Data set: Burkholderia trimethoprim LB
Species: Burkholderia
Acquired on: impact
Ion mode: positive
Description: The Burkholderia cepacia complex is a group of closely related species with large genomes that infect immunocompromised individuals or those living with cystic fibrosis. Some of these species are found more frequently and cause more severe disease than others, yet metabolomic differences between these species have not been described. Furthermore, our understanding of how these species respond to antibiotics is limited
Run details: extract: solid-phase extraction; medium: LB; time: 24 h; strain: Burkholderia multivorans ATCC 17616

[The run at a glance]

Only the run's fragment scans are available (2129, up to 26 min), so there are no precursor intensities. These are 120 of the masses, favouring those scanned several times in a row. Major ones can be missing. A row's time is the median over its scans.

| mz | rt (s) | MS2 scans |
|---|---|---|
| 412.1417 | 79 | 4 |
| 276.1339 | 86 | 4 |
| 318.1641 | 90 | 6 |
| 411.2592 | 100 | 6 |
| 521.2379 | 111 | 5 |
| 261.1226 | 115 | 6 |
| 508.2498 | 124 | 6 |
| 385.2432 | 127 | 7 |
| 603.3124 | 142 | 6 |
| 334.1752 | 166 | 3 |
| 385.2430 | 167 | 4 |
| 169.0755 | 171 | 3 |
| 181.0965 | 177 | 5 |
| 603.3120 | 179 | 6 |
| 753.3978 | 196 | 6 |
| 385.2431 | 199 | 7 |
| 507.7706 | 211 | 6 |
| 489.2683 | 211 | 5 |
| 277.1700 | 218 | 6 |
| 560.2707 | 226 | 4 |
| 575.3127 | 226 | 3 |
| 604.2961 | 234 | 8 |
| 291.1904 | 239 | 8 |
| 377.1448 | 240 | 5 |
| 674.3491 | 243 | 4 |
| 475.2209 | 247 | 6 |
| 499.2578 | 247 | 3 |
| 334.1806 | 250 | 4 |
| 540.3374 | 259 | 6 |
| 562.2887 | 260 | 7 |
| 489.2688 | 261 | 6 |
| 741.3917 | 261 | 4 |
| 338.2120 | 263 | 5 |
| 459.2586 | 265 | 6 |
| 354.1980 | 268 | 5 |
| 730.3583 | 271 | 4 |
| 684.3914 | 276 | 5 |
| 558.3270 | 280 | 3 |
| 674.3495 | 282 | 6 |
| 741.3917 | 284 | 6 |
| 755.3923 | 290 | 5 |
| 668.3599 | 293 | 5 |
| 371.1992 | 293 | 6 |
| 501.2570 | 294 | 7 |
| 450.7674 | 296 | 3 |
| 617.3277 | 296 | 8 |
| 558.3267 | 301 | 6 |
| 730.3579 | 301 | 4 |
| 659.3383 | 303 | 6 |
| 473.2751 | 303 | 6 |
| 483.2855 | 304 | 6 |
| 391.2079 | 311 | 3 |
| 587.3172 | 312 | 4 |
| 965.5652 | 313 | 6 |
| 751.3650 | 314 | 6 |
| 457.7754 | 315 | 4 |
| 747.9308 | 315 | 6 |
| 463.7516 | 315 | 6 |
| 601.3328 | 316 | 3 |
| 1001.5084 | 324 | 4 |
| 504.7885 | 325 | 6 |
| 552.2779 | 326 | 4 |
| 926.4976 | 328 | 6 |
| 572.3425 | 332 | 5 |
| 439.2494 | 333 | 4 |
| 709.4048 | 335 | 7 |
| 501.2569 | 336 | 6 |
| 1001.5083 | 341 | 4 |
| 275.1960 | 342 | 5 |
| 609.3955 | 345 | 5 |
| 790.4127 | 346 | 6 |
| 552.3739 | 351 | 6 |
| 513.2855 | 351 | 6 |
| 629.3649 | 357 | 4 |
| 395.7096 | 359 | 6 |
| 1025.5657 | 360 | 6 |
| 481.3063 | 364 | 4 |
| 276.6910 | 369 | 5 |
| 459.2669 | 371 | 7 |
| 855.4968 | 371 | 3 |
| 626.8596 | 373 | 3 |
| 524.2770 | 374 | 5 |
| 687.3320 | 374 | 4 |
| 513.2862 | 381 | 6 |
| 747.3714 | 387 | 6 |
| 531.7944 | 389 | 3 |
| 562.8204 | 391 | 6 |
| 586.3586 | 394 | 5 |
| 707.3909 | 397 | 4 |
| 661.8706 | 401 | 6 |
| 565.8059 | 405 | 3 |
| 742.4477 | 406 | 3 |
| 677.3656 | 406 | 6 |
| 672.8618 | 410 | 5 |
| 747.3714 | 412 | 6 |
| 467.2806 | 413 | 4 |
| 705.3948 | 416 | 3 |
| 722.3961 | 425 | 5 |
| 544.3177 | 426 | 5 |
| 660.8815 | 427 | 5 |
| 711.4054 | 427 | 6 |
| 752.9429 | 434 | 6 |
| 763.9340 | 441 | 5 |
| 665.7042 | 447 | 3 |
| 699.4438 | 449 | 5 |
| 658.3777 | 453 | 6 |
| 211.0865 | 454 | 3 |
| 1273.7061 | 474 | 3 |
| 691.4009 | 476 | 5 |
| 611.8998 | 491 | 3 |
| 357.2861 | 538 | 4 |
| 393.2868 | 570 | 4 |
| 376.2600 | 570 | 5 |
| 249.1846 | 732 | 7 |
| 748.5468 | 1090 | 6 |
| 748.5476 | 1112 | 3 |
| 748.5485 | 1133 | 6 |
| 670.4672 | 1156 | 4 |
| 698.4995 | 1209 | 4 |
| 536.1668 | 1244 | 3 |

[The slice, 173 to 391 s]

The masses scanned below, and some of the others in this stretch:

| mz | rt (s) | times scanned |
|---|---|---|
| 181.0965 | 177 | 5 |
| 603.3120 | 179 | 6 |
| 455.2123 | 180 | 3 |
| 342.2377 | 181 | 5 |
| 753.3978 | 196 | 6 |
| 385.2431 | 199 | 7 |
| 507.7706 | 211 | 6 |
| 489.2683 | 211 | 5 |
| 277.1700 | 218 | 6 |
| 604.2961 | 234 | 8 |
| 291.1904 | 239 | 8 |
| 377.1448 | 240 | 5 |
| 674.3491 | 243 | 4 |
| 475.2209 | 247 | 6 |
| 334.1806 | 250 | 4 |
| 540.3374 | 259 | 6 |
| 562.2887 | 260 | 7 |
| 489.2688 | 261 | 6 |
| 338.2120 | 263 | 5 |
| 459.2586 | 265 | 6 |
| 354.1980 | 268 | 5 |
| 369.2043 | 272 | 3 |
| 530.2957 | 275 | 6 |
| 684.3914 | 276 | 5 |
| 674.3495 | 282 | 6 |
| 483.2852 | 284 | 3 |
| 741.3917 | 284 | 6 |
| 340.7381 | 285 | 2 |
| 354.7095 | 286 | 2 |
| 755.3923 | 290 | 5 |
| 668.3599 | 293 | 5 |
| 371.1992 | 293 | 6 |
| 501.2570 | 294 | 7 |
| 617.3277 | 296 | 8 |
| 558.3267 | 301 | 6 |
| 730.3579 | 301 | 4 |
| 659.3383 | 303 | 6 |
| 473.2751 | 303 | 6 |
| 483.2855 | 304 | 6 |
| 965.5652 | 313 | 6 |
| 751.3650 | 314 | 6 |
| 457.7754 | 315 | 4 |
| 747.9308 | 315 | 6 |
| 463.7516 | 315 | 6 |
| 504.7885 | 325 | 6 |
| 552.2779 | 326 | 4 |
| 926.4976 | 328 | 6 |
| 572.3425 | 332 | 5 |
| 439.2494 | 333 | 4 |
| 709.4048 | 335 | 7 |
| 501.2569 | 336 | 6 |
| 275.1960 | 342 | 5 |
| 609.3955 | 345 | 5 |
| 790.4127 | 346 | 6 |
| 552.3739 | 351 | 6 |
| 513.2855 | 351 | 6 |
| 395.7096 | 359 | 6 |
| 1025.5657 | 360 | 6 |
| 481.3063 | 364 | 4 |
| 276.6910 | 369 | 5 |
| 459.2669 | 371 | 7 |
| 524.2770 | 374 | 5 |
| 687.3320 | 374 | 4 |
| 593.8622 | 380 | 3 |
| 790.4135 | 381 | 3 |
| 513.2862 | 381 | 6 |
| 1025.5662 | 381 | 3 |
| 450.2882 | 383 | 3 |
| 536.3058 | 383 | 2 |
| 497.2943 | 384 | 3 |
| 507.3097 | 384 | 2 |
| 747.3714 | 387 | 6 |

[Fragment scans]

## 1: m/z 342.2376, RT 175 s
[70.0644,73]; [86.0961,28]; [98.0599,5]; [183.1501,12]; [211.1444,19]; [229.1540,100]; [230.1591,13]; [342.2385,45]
Level 2: diprotin A | C17H31N3O4 | [M+H]+ | CCC(C)C(N)C(=O)N1CCCC1C(=O)NC(C(=O)O)C(C)CC A positional isomer or stereoisomer could give the same spectrum. Class: Organic acids and derivatives > Carboxylic acids and derivatives.
Peak formulas, by exact mass:
- 342.2385: C17H32N3O4+ (precursor)
- 229.1540: C11H21N2O3+
- 98.0599: C5H8NO+
- 86.0961: C5H12N+
- 70.0644: C4H8N+

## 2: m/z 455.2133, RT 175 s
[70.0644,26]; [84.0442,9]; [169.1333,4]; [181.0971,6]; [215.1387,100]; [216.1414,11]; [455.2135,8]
The ion is C20H31N4O8+. (p = 0.96).
Peak formulas, by exact mass:
- 455.2135: C20H31N4O8+ (precursor)
- 215.1387: C10H19N2O3+
- 181.0971: C9H13N2O2+
- 169.1333: C9H17N2O+
- 84.0442: C4H6NO+
- 70.0644: C4H8N+

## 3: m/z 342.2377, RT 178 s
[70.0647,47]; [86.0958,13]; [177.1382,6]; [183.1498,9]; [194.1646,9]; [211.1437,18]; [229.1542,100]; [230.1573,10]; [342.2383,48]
Likely formula C17H31N3O4 ([M+H]+, ion C17H32N3O4+). (p = 0.77).
Peak formulas, by exact mass:
- 342.2383: C17H32N3O4+ (precursor)
- 229.1542: C11H21N2O3+
- 194.1646: C11H20N3+
- 177.1382: C11H17N2+
- 86.0958: C5H12N+
- 70.0647: C4H8N+
Structure candidates for C17H31N3O4 [M+H]+, most likely first:
- diprotin A, CCC(C)C(N)C(=O)N1CCCC1C(=O)NC(C(=O)O)C(C)CC, p=19%
- Leu-Pro-Ile, CCC(C)C(NC(=O)C1CCCN1C(=O)C(N)CC(C)C)C(=O)O, p=5%
- Ile-Pro-Leu, CCC(C)C(N)C(=O)N1CCCC1C(=O)NC(CC(C)C)C(=O)O, p=4%
- not listed, p=72%

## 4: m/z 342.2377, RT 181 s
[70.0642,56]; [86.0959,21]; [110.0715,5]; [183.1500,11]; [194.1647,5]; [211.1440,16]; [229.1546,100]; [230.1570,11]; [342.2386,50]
Likely formula C17H31N3O4 ([M+H]+, ion C17H32N3O4+). (p = 0.77).
Peak formulas, by exact mass:
- 342.2386: C17H32N3O4+ (precursor)
- 229.1546: C11H21N2O3+
- 194.1647: C11H20N3+
- 110.0715: C5H8N3+
- 86.0959: C5H12N+
- 70.0642: C4H8N+
Structure candidates for C17H31N3O4 [M+H]+, most likely first:
- diprotin A, CCC(C)C(N)C(=O)N1CCCC1C(=O)NC(C(=O)O)C(C)CC, p=19%
- Leu-Pro-Ile, CCC(C)C(NC(=O)C1CCCN1C(=O)C(N)CC(C)C)C(=O)O, p=5%
- Ile-Pro-Leu, CCC(C)C(N)C(=O)N1CCCC1C(=O)NC(CC(C)C)C(=O)O, p=4%
- not listed, p=72%

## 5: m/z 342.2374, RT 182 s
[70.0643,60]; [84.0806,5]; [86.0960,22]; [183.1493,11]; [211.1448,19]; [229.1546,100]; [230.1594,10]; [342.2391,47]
C17H31N3O4, seen as [M+H]+. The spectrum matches diprotin A, OC(=O)C(NC(=O)C1CCCN1C(=O)C(N)C(C)CC)C(C)CC (MSI level 2). A positional isomer or stereoisomer could give the same spectrum. Compound class: Carboxylic acids and derivatives.
Peak formulas, by exact mass:
- 342.2391: C17H32N3O4+ (precursor)
- 229.1546: C11H21N2O3+
- 86.0960: C5H12N+
- 84.0806: C5H10N+
- 70.0643: C4H8N+

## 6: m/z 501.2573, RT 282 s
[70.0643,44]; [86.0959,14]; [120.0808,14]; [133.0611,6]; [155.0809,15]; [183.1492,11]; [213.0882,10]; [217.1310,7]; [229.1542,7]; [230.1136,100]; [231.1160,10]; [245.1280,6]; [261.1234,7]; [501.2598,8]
Fragments with one fitting formula: 86.0959 C5H12N+, 70.0643 C4H8N+.

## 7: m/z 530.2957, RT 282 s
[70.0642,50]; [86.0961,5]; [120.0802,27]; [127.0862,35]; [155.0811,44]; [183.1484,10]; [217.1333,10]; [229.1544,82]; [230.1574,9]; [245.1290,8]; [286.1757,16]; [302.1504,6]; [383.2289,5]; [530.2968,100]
Tentatively CCC(C)C(NC(=O)C1CCCN1C(=O)CNC(=O)C1CCCN1C(=O)C(N)Cc1ccccc1)C(=O)O or a related isomer (C27H39N5O6, [M+H]+). (p = 0.53). Class: Polypeptides.
Peak formulas, by exact mass:
- 530.2968: C27H40N5O6+ (precursor)
- 302.1504: C16H20N3O3+
- 286.1757: C13H24N3O4+
- 245.1290: C14H17N2O2+
- 229.1544: C11H21N2O3+
- 217.1333: C13H17N2O+
- 155.0811: C7H11N2O2+
- 127.0862: C6H11N2O+
- 86.0961: C5H12N+
- 70.0642: C4H8N+
Structure candidates for C27H39N5O6 [M+H]+, most likely first:
- CCC(C)C(NC(=O)C1CCCN1C(=O)CNC(=O)C1CCCN1C(=O)C(N)Cc1ccccc1)C(=O)O, p=40%
- CC(C)CC(NC(=O)C1CCCN1C(=O)CNC(=O)C1CCCN1C(=O)C(N)Cc1ccccc1)C(=O)O (in silico), p=4%
- not listed, p=56%

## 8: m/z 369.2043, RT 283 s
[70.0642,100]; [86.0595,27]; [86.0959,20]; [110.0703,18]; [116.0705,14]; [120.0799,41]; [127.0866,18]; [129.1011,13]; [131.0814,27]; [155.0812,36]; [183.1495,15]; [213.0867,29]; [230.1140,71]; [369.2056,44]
Fragments with one fitting formula: 116.0705 C5H10NO2+, 86.0959 C5H12N+, 86.0595 C4H8NO+, 70.0642 C4H8N+.

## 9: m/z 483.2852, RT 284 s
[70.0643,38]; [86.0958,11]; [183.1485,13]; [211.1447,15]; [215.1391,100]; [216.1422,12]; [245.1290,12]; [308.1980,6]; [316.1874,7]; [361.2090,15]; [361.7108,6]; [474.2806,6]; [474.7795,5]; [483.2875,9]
Fragments with one fitting formula: 86.0958 C5H12N+, 70.0643 C4H8N+. Ranked ion formulas (unconfirmed): C28H39N2O5+, score 0.15.

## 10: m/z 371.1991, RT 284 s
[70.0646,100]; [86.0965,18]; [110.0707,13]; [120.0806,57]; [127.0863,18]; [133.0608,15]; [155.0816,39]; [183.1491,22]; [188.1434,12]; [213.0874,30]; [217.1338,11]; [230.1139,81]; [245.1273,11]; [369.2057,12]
Fragments with one fitting formula: 86.0965 C5H12N+, 70.0646 C4H8N+. Ranked ion formulas (unconfirmed): C18H31N2O4S+, score 0.14.

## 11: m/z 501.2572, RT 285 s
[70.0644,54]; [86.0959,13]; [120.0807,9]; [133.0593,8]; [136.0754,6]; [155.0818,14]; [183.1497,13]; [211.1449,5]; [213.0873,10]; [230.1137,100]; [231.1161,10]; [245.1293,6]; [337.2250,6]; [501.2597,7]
Fragments with one fitting formula: 86.0959 C5H12N+, 70.0644 C4H8N+.

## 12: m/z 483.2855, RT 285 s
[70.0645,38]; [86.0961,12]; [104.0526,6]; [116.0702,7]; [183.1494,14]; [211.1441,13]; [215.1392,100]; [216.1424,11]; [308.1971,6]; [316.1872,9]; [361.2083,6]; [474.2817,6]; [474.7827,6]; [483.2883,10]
Fragments with one fitting formula: 116.0702 C5H10NO2+, 86.0961 C5H12N+, 70.0645 C4H8N+. Ranked ion formulas (unconfirmed): C28H39N2O5+, score 0.26.

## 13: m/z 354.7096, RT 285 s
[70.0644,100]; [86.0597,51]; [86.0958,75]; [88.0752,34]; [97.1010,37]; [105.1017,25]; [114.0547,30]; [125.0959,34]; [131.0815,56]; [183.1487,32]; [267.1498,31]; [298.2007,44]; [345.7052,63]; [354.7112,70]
Fragments with one fitting formula: 105.1017 C4H13N2O+, 97.1010 C7H13+, 88.0752 C4H10NO+, 86.0958 C5H12N+, 86.0597 C4H8NO+, 70.0644 C4H8N+.

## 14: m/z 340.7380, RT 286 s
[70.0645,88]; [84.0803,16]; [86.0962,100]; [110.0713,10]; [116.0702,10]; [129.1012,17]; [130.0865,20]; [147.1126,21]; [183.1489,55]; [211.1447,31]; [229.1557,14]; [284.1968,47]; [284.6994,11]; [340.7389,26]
Fragments with one fitting formula: 116.0702 C5H10NO2+, 86.0962 C5H12N+, 84.0803 C5H10N+, 70.0645 C4H8N+.

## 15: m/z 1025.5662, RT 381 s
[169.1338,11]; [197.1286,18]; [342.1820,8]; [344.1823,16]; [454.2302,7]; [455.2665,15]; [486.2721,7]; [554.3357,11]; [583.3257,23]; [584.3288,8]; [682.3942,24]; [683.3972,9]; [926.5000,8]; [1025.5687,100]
Tentative composition C50H77N10O13+. (p = 0.52).
Peak formulas, by exact mass:
- 1025.5687: C50H77N10O13+ (precursor)
- 197.1286: C10H17N2O2+
- 169.1338: C9H17N2O+

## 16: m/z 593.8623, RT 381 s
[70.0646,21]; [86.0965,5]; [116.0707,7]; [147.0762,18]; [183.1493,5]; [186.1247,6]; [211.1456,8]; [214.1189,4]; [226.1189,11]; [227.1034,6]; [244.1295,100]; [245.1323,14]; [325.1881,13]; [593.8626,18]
Fragments with one fitting formula: 116.0707 C5H10NO2+, 86.0965 C5H12N+, 70.0646 C4H8N+.

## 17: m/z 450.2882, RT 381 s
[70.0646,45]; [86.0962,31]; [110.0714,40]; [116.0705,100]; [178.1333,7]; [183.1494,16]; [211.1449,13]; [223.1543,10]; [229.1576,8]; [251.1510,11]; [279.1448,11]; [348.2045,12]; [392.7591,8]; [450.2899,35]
Fragments with one fitting formula: 116.0705 C5H10NO2+, 86.0962 C5H12N+, 70.0646 C4H8N+.

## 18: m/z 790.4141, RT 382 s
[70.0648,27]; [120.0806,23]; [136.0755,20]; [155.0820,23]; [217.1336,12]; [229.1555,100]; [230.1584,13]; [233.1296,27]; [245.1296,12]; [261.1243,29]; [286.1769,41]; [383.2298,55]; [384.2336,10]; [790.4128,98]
Likely CCC(C)C(NC(=O)C1CCCN1C(=O)CNC(=O)C1CCCN1C(=O)C(Cc1ccccc1)NC(=O)C1CCCN1C(=O)C(N)Cc1ccc(O)cc1)C(=O)O or a close isomer (C41H55N7O9, [M+H]+). (p = 0.73).
Peak formulas, by exact mass:
- 790.4128: C41H56N7O9+ (precursor)
- 229.1555: C11H21N2O3+
- 217.1336: C13H17N2O+
- 155.0820: C7H11N2O2+
- 136.0755: C8H10NO+
- 70.0648: C4H8N+

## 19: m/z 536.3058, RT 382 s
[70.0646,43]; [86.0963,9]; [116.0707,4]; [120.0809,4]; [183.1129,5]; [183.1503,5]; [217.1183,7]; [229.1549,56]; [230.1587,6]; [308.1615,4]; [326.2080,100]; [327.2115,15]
Tentative composition C26H42N5O7+. (p = 0.66).
Peak formulas, by exact mass:
- 308.1615: C15H22N3O4+
- 229.1549: C11H21N2O3+
- 217.1183: C9H17N2O4+
- 183.1129: C9H15N2O2+
- 116.0707: C5H10NO2+
- 86.0963: C5H12N+
- 70.0646: C4H8N+

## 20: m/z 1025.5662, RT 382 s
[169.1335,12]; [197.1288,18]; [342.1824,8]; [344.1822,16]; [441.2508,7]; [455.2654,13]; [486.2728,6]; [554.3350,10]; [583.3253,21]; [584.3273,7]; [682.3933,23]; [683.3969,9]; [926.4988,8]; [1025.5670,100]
Tentative composition C50H77N10O13+. (p = 0.52).
Peak formulas, by exact mass:
- 1025.5670: C50H77N10O13+ (precursor)
- 926.4988: C45H68N9O12+ (loss of C5H9NO)
- 197.1288: C10H17N2O2+
- 169.1335: C9H17N2O+

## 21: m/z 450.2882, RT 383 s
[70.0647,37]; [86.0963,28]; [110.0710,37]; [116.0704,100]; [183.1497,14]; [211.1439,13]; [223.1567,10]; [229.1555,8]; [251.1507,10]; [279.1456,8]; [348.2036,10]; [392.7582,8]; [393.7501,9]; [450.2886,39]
Fragments with one fitting formula: 116.0704 C5H10NO2+, 86.0963 C5H12N+, 70.0647 C4H8N+.

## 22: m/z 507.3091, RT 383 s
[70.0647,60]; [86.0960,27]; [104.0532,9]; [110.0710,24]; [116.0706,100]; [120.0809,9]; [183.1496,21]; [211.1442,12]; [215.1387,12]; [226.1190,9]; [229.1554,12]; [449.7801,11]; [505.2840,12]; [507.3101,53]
Fragments with one fitting formula: 116.0706 C5H10NO2+, 86.0960 C5H12N+, 70.0647 C4H8N+.

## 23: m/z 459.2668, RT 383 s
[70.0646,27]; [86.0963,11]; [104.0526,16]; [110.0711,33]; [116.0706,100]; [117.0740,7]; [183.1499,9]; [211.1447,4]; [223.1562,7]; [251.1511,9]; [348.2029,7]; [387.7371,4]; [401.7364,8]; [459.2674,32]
Fragments with one fitting formula: 116.0706 C5H10NO2+, 86.0963 C5H12N+, 70.0646 C4H8N+. Ranked ion formulas (unconfirmed): C26H39N2O3S+, score 0.12.

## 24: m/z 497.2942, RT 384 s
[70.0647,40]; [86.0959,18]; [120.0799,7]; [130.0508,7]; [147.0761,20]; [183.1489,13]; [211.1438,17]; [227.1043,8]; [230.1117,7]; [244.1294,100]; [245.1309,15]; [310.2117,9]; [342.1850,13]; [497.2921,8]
Fragments with one fitting formula: 86.0959 C5H12N+, 70.0647 C4H8N+.

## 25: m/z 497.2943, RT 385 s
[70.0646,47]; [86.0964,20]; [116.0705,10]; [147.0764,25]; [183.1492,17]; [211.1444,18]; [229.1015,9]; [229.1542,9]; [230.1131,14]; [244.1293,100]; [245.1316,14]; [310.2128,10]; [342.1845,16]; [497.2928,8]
Fragments with one fitting formula: 116.0705 C5H10NO2+, 86.0964 C5H12N+, 70.0646 C4H8N+.

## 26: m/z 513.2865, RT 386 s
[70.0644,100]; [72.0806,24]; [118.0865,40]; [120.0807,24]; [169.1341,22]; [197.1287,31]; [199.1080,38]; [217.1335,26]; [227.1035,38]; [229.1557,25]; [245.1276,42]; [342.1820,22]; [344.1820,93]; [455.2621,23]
Tentative composition C26H37N6O5+. This spectrum alone may not be enough to confirm it. (p = 0.58).
Peak formulas, by exact mass:
- 455.2621: C25H35N4O4+ (loss of CH2N2O)
- 344.1820: C20H26NO4+
- 245.1276: C14H17N2O2+
- 217.1335: C13H17N2O+
- 199.1080: C9H15N2O3+
- 197.1287: C10H17N2O2+
- 169.1341: C9H17N2O+
- 118.0865: C5H12NO2+
- 72.0806: C4H10N+
- 70.0644: C4H8N+
Structure candidates for C26H36N6O5 [M+H]+, most likely first:
- Angiotensin I/II (5-8), CCC(C)C(N)C(=O)NC(Cc1cnc[nH]1)C(=O)N1CCCC1C(=O)NC(Cc1ccccc1)C(=O)O, p=29%
- CC(C)CC(N)C(=O)NC(Cc1cnc[nH]1)C(=O)N1CCCC1C(=O)NC(Cc1ccccc1)C(=O)O (in silico), p=3%
- not listed, p=68%

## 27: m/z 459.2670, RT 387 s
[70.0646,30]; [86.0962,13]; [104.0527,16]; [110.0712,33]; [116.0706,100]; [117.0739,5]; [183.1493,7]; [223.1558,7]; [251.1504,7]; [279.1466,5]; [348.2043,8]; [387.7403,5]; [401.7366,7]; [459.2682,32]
Fragments with one fitting formula: 116.0706 C5H10NO2+, 86.0962 C5H12N+, 70.0646 C4H8N+. Ranked ion formulas (unconfirmed): C26H39N2O3S+, score 0.09.

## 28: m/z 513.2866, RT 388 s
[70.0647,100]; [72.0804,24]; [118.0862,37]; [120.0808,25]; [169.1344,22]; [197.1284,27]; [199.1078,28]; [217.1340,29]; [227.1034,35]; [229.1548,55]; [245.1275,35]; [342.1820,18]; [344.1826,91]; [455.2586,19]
Tentative composition C26H37N6O5+. This spectrum alone may not be enough to confirm it. (p = 0.56).
Peak formulas, by exact mass:
- 344.1826: C20H26NO4+
- 245.1275: C14H17N2O2+
- 229.1548: C11H21N2O3+
- 217.1340: C13H17N2O+
- 199.1078: C9H15N2O3+
- 197.1284: C10H17N2O2+
- 169.1344: C9H17N2O+
- 118.0862: C5H12NO2+
- 72.0804: C4H10N+
- 70.0647: C4H8N+
Structure candidates for C26H36N6O5 [M+H]+, most likely first:
- Angiotensin I/II (5-8), CCC(C)C(N)C(=O)NC(Cc1cnc[nH]1)C(=O)N1CCCC1C(=O)NC(Cc1ccccc1)C(=O)O, p=29%
- CC(C)CC(N)C(=O)NC(Cc1cnc[nH]1)C(=O)N1CCCC1C(=O)NC(Cc1ccccc1)C(=O)O (in silico), p=3%
- not listed, p=68%

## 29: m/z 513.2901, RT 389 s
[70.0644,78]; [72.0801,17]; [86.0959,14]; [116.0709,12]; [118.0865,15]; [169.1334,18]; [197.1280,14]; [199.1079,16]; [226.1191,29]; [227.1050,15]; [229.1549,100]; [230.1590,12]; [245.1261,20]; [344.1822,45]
Fragments with one fitting formula: 118.0865 C5H12NO2+, 116.0709 C5H10NO2+, 86.0959 C5H12N+, 72.0801 C4H10N+, 70.0644 C4H8N+.

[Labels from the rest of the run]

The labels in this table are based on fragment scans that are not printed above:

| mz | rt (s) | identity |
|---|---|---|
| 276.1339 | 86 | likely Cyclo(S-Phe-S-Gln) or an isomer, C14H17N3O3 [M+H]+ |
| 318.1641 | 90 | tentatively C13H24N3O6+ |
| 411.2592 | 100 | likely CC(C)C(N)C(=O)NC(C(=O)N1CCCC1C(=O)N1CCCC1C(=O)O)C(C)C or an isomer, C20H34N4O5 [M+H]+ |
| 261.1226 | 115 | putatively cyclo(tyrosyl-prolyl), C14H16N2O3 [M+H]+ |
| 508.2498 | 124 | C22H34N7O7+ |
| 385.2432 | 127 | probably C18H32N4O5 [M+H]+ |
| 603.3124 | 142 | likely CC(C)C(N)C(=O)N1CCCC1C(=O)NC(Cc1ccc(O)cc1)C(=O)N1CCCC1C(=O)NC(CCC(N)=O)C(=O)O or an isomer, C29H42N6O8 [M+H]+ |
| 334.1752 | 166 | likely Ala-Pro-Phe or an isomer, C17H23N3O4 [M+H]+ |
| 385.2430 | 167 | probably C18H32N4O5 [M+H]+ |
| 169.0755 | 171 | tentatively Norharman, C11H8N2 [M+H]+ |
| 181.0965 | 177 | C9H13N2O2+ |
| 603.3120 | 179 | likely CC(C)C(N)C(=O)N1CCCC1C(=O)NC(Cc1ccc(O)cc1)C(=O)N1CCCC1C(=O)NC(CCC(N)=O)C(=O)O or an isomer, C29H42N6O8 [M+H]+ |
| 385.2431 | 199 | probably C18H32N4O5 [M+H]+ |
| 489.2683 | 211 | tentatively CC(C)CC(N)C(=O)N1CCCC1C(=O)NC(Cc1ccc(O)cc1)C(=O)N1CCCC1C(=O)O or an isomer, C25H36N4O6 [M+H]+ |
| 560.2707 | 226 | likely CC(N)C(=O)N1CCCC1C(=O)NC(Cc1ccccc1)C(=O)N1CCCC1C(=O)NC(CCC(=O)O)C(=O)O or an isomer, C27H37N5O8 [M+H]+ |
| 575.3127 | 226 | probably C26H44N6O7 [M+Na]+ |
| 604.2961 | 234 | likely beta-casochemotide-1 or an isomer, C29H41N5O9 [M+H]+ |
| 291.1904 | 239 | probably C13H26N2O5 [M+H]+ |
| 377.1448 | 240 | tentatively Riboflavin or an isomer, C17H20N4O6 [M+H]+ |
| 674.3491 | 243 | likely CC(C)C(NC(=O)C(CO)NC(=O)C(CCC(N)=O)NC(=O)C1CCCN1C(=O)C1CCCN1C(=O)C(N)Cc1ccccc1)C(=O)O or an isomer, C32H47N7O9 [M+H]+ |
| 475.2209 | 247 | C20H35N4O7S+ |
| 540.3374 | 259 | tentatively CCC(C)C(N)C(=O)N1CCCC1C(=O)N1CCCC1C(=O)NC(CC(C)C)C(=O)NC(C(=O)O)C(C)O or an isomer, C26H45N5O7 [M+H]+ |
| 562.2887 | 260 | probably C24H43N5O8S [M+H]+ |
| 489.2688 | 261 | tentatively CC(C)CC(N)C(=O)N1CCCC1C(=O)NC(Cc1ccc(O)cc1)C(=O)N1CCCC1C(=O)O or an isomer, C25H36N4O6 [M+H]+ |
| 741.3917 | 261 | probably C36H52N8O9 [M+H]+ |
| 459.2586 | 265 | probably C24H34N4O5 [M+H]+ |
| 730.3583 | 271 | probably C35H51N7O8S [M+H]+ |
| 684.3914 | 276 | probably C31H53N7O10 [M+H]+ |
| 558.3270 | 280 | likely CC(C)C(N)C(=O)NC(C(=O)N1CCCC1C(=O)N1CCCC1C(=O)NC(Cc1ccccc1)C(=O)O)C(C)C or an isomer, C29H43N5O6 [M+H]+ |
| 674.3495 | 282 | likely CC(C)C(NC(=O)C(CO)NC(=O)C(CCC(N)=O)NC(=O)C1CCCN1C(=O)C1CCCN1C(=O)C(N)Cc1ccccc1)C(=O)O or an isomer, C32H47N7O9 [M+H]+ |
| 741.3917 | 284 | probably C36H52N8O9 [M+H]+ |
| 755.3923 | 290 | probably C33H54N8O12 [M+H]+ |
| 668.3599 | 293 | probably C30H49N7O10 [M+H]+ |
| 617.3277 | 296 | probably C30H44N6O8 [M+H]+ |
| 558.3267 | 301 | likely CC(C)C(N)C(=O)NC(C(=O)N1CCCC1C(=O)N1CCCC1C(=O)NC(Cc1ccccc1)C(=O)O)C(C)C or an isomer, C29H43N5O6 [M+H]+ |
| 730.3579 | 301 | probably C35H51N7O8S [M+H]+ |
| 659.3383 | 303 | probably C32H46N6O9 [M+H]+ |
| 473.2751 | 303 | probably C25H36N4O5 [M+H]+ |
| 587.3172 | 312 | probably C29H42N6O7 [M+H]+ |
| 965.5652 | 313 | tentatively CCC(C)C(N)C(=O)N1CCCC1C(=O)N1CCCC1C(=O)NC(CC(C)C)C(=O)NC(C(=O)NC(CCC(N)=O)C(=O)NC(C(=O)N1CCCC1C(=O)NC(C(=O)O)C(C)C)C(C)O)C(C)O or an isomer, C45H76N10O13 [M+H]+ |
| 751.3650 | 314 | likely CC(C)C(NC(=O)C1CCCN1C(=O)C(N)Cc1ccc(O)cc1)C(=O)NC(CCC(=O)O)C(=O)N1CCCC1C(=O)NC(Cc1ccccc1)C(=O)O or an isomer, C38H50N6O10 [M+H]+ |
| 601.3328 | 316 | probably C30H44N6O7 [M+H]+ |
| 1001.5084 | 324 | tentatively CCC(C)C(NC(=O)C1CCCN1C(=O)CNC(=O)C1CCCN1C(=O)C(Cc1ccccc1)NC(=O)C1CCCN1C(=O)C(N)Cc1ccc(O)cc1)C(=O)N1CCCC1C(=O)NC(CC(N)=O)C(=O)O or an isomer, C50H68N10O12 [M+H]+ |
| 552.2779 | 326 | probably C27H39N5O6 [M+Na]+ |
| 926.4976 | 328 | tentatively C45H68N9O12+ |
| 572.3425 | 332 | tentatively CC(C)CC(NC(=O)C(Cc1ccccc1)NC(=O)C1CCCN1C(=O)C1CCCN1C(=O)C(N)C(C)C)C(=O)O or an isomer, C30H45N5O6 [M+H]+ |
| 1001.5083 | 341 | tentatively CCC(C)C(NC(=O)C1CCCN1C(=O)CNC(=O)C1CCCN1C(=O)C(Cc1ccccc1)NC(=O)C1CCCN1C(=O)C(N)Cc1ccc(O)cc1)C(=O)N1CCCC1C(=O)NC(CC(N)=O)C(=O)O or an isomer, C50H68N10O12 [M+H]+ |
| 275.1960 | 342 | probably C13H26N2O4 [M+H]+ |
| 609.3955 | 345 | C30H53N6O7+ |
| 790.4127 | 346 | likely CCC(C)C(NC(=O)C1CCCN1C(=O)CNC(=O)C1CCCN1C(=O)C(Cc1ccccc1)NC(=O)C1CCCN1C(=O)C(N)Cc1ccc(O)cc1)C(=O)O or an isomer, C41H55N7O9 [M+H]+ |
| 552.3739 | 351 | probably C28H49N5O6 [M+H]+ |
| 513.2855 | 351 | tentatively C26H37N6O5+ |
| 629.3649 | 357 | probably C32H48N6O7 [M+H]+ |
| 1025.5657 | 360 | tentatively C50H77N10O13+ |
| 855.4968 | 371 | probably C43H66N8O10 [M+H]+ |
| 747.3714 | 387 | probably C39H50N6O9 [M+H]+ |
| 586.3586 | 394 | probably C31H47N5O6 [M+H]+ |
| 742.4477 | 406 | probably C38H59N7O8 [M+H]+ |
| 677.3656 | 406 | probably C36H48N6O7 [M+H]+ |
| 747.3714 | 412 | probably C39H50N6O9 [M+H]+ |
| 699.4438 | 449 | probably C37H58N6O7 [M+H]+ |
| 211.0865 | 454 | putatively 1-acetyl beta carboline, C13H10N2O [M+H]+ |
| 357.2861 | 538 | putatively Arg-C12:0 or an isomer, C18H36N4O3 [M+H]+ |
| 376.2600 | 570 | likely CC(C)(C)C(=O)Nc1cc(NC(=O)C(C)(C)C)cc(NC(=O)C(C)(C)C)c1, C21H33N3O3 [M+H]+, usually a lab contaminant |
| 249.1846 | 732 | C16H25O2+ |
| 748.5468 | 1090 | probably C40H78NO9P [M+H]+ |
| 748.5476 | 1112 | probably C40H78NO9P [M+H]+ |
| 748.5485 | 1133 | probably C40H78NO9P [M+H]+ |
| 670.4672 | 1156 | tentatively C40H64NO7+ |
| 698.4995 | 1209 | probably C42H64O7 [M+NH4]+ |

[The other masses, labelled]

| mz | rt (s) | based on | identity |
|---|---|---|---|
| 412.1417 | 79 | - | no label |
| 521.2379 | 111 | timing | probably [2M+H]+ of the molecule that gives 261.1226 (putatively cyclo(tyrosyl-prolyl)) |
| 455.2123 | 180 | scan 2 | C20H31N4O8+ |
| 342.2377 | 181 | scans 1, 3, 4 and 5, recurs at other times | putatively diprotin A or an isomer, C17H31N3O4 [M+H]+ (perhaps background, or a peak's tail) |
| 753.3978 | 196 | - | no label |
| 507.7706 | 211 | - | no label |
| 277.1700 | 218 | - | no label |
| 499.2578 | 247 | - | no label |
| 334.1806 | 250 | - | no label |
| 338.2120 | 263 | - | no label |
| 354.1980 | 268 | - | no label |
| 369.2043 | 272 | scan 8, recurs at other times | no label (perhaps background, or a peak's tail) |
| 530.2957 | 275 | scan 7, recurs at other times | tentatively CCC(C)C(NC(=O)C1CCCN1C(=O)CNC(=O)C1CCCN1C(=O)C(N)Cc1ccccc1)C(=O)O or an isomer, C27H39N5O6 [M+H]+ (perhaps background, or a peak's tail) |
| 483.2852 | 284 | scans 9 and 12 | no label |
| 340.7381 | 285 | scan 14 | no label |
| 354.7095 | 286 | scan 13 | no label |
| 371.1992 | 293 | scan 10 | no label |
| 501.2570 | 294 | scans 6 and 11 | no label |
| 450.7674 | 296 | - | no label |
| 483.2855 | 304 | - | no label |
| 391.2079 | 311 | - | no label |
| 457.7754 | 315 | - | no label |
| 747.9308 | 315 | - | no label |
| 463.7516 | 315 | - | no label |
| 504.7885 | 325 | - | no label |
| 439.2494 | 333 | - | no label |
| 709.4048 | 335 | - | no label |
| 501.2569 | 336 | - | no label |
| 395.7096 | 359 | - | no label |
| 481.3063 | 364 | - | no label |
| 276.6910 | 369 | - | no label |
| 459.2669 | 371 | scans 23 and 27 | no label |
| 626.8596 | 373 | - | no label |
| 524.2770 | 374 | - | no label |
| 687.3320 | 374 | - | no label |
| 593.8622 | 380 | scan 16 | no label |
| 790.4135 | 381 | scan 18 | likely CCC(C)C(NC(=O)C1CCCN1C(=O)CNC(=O)C1CCCN1C(=O)C(Cc1ccccc1)NC(=O)C1CCCN1C(=O)C(N)Cc1ccc(O)cc1)C(=O)O or an isomer, C41H55N7O9 [M+H]+ |
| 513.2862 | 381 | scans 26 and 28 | tentatively C26H37N6O5+ |
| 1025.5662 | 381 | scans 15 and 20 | tentatively C50H77N10O13+ |
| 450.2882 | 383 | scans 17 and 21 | no label |
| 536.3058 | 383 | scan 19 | tentatively C26H42N5O7+ |
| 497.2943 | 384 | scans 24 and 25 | no label |
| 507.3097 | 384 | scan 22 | no label |
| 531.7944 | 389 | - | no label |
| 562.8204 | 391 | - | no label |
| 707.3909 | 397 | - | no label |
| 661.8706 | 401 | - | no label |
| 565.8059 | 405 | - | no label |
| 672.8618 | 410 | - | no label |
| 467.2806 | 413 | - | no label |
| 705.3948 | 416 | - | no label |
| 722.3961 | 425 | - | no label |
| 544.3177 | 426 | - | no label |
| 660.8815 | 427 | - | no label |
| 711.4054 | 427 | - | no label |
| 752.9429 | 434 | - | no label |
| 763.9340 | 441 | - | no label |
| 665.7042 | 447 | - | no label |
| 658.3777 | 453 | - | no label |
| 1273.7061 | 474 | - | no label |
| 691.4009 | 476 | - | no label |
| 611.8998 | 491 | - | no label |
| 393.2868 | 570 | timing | probably [M+NH4]+ of the molecule that gives 376.2600 (C21H33N3O3), usually a lab contaminant |
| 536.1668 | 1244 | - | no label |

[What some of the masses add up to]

- At 115 s, 2 masses probably come from one molecule, putatively cyclo(tyrosyl-prolyl) (C14H16N2O3): 261.1226 [M+H]+ and 521.2379 [2M+H]+.
- At 570 s, 2 masses probably come from one molecule, likely CC(C)(C)C(=O)Nc1cc(NC(=O)C(C)(C)C)cc(NC(=O)C(C)(C)C)c1 (C21H33N3O3), usually a lab contaminant: 376.2600 [M+H]+ and 393.2868 [M+NH4]+.